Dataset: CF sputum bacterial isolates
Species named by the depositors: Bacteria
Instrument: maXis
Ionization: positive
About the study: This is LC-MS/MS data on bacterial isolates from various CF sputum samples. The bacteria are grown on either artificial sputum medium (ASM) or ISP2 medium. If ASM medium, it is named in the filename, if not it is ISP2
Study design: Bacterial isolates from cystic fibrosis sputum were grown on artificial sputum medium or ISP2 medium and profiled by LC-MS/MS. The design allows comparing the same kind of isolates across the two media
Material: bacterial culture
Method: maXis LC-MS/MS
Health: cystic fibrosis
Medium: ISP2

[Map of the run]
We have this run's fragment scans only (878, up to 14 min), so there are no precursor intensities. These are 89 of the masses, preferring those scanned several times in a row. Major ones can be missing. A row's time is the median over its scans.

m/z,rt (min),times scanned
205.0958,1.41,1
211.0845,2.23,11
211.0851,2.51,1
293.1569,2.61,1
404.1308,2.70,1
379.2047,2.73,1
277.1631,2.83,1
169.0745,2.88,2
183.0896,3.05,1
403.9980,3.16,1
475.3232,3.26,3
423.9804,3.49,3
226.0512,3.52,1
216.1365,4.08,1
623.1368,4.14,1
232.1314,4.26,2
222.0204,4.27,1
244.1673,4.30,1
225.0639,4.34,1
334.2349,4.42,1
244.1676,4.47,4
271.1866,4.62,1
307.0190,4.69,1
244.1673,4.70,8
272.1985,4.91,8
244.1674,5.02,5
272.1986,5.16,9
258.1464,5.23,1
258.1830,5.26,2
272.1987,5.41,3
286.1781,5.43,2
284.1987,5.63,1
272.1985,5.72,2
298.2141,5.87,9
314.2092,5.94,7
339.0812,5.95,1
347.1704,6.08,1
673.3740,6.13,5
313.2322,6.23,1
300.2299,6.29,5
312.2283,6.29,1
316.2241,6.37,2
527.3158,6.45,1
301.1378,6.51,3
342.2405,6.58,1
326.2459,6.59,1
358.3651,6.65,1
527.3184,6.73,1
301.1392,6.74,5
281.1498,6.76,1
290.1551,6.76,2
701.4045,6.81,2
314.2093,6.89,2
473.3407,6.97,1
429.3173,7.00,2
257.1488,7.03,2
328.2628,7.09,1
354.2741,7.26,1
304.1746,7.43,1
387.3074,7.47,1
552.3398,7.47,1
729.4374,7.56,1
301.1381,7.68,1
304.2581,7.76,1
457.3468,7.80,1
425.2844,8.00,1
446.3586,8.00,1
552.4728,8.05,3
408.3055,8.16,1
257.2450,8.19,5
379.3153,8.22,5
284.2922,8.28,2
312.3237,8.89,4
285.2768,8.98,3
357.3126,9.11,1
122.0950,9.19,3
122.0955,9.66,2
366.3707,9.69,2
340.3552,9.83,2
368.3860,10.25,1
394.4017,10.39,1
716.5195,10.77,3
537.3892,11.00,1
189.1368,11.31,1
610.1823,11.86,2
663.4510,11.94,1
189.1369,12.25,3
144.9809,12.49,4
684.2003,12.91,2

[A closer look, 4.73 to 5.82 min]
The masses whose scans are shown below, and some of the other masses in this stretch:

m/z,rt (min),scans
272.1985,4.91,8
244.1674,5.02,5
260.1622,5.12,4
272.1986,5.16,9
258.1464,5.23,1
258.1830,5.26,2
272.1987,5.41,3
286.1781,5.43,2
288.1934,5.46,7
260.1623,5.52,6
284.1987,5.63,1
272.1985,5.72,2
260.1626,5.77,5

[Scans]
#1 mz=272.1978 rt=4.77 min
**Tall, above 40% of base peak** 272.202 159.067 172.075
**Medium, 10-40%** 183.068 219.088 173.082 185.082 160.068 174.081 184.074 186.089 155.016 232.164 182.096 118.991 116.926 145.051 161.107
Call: Ion formula probably C18H26NO+. A better scan would help confirm this.

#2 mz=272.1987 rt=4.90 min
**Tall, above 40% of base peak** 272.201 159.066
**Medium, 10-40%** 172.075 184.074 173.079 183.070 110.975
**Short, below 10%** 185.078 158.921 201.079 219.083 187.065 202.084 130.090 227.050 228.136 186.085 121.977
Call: Ion formula probably C18H26NO+.

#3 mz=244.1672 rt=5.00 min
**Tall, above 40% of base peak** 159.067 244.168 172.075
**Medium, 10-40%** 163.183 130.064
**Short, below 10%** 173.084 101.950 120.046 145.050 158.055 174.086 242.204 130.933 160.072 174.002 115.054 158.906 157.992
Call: Ion C16H22NO+, likely [M+H]+ of C16H21NO; structure open.
Chance of each structure for C16H21NO [M+H]+:
  39% HHQ, CCCCCCCc1cc(=O)c2ccccc2[nH]1
  9% 2-(5-methylhexyl)-1H-quinolin-4-one, CC(C)CCCCc1cc(=O)c2ccccc2[nH]1
  52% other
Peak formulas, by exact mass:
  m/z 115.054 C9H7+
  m/z 159.067 C10H9NO+•
  m/z 172.075 C11H10NO+
  m/z 244.168 C16H22NO+ (precursor)

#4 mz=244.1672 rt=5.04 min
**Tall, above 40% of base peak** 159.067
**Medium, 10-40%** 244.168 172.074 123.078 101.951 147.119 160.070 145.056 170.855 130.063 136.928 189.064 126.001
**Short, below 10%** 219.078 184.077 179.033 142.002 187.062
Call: Ion formula probably C16H22NO+. A better scan would help confirm this.

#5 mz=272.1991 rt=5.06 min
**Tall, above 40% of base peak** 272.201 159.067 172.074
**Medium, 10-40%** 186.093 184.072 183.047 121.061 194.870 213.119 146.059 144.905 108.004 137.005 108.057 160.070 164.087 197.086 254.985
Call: Likely 2-Nonylquinolin-4(1h)-One, CCCCCCCCCc1cc(=O)c2ccccc2[nH]1 or a close isomer (C18H25NO, [M+H]+). Some main peaks are unassigned, so the spectrum may be mixed.

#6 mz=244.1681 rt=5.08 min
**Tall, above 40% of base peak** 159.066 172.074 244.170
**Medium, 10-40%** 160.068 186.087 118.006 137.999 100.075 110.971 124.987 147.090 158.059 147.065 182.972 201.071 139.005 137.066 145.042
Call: Ion formula probably C16H22NO+. Some main peaks are unassigned, so the spectrum may be mixed.

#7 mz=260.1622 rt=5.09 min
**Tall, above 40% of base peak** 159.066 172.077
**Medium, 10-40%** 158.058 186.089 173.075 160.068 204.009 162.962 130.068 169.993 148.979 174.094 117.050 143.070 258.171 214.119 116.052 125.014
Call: Ion formula probably C16H22NO2+. Some main peaks are unassigned, so the spectrum may be mixed.

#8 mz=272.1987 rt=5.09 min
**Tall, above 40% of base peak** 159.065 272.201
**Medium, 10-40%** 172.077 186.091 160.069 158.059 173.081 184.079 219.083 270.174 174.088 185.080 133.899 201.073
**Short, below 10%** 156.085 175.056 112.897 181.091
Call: Ion formula probably C18H26NO+. Some main peaks are unassigned, so the spectrum may be mixed.

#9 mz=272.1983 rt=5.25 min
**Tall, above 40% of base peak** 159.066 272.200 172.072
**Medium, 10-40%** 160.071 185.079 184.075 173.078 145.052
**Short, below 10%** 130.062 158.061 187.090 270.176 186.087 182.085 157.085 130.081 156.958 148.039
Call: Ion formula probably C18H26NO+. Some main peaks are unassigned, so the spectrum may be mixed.

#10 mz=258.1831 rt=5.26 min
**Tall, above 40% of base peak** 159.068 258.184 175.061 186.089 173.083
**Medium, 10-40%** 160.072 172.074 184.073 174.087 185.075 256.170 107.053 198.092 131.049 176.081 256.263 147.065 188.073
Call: Ion formula probably C17H24NO+. Some main peaks are unassigned, so the spectrum may be mixed.

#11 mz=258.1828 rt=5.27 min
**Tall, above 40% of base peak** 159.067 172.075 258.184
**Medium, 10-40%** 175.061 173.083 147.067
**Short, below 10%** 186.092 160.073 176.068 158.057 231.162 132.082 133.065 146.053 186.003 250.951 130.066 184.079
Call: Ion formula probably C17H24NO+.

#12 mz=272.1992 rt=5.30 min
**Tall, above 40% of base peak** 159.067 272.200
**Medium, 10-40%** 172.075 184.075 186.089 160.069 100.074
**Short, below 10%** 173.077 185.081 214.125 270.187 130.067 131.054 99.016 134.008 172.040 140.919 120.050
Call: Tentatively 2-Nonylquinolin-4(1h)-One, CCCCCCCCCc1cc(=O)c2ccccc2[nH]1 (C18H25NO, [M+H]+).
Chance of each structure for C18H25NO [M+H]+:
  61% 2-Nonylquinolin-4(1h)-One, CCCCCCCCCc1cc(=O)c2ccccc2[nH]1
  4% 3-methyl-2-octyl-1H-quinolin-4-one, CCCCCCCCc1[nH]c2ccccc2c(=O)c1C
  35% other
Peak formulas, by exact mass:
  m/z 159.067 C10H9NO+•
  m/z 172.075 C11H10NO+
  m/z 272.200 C18H26NO+ (precursor)

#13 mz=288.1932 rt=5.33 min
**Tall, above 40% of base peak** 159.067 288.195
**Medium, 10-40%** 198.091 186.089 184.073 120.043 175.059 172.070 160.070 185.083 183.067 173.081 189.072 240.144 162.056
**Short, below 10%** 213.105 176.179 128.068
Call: Ion formula probably C18H26NO2+. Some main peaks are unassigned, so the spectrum may be mixed.

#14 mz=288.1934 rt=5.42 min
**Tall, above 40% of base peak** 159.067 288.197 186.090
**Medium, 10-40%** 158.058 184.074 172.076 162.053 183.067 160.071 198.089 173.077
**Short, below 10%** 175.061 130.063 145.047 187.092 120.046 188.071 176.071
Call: The ion is C18H26NO2+. A better scan would help confirm this.

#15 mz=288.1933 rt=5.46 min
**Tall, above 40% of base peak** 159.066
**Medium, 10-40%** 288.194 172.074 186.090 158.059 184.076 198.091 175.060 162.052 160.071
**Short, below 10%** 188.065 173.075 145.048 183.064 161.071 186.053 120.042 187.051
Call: The ion is C18H26NO2+. A better scan would help confirm this. Some main peaks are unassigned, so the spectrum may be mixed.

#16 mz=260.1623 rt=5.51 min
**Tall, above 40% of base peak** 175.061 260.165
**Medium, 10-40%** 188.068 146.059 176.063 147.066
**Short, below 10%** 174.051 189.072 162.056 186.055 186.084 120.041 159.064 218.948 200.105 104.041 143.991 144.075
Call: Ion C16H22NO2+, likely [M+H]+ of C16H21NO2; structure open.

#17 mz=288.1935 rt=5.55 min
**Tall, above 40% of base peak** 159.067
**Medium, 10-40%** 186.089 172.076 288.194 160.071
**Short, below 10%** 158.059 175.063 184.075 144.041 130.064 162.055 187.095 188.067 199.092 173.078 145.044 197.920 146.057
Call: The ion is C18H26NO2+.
Peak formulas, by exact mass:
  m/z 159.067 C10H9NO+•
  m/z 162.055 C9H8NO2+
  m/z 172.076 C11H10NO+
  m/z 288.194 C18H26NO2+ (precursor)

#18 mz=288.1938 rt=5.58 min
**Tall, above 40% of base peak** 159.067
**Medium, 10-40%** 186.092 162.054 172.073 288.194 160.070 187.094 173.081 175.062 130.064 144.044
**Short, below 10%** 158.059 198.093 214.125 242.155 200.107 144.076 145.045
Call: The ion is C18H26NO2+.

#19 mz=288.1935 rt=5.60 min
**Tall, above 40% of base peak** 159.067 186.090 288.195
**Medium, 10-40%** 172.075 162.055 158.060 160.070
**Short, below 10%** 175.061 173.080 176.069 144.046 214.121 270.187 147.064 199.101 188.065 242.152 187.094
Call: The ion is C18H26NO2+. A better scan would help confirm this.
Peak formulas, by exact mass:
  m/z 158.060 C10H8NO+
  m/z 159.067 C10H9NO+•
  m/z 162.055 C9H8NO2+
  m/z 172.075 C11H10NO+
  m/z 186.090 C12H12NO+
  m/z 288.195 C18H26NO2+ (precursor)

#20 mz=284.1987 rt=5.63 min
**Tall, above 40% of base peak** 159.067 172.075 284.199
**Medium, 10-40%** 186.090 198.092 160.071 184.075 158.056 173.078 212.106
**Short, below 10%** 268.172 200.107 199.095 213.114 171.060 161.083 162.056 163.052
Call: Ion C19H26NO+, likely [M+H]+ of C19H25NO; structure open.

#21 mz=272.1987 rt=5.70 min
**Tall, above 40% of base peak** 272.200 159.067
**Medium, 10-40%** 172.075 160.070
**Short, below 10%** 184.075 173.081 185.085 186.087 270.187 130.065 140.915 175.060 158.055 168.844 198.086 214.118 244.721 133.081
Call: Tentatively 2-Nonylquinolin-4(1h)-One, CCCCCCCCCc1cc(=O)c2ccccc2[nH]1 (C18H25NO, [M+H]+).
Chance of each structure for C18H25NO [M+H]+:
  62% 2-Nonylquinolin-4(1h)-One, CCCCCCCCCc1cc(=O)c2ccccc2[nH]1
  4% 3-methyl-2-octyl-1H-quinolin-4-one, CCCCCCCCc1[nH]c2ccccc2c(=O)c1C
  34% other
Peak formulas, by exact mass:
  m/z 130.065 C9H8N+
  m/z 159.067 C10H9NO+•
  m/z 272.200 C18H26NO+ (precursor)

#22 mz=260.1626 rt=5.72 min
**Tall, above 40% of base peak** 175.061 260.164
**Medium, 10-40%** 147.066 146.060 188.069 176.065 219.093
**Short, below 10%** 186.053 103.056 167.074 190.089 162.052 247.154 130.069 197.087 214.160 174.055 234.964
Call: Ion formula probably C16H22NO2+.

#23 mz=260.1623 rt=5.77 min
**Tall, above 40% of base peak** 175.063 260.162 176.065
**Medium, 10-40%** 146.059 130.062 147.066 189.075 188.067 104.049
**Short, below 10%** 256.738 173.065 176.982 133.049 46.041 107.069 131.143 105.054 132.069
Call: [M+H]+ of C16H21NO2; a weak lead is 2-heptyl-3-hydroxy-4(1H)-Quinolone, CCCCCCCc1nc2ccccc2c(O)c1O or something close to it.
Chance of each structure for C16H21NO2 [M+H]+:
  43% 2-heptyl-3-hydroxy-4(1H)-Quinolone, CCCCCCCc1nc2ccccc2c(O)c1O
  57% other
Peak formulas, by exact mass:
  m/z 104.049 C7H6N+
  m/z 146.059 C9H8NO+
  m/z 260.162 C16H22NO2+ (precursor)

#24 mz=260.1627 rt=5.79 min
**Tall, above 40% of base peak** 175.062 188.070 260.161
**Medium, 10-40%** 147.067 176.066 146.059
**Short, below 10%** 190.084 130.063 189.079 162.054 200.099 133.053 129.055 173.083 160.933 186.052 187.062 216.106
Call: Ion formula probably C16H22NO2+.

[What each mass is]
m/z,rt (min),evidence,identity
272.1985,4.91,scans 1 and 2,tentatively C18H26NO+
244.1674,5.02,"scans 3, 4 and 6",probably C16H21NO [M+H]+
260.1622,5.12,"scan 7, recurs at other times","tentatively C16H22NO2+ (the spectrum may be mixed) (perhaps background, or a peak's tail)"
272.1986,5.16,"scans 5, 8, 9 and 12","likely 2-Nonylquinolin-4(1h)-One or an isomer, C18H25NO [M+H]+ (the spectrum may be mixed)"
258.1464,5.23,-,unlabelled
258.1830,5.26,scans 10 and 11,tentatively C17H24NO+ (the spectrum may be mixed)
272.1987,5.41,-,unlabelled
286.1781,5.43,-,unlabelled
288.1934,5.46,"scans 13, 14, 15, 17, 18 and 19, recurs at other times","tentatively C18H26NO2+ (the spectrum may be mixed) (perhaps background, or a peak's tail)"
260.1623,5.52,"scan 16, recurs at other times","probably C16H21NO2 [M+H]+ (perhaps background, or a peak's tail)"
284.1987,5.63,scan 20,probably C19H25NO [M+H]+
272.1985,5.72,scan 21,"tentatively 2-Nonylquinolin-4(1h)-One, C18H25NO [M+H]+"
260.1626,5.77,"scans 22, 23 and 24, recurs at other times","tentatively 2-heptyl-3-hydroxy-4(1H)-Quinolone or an isomer, C16H21NO2 [M+H]+ (perhaps background, or a peak's tail)"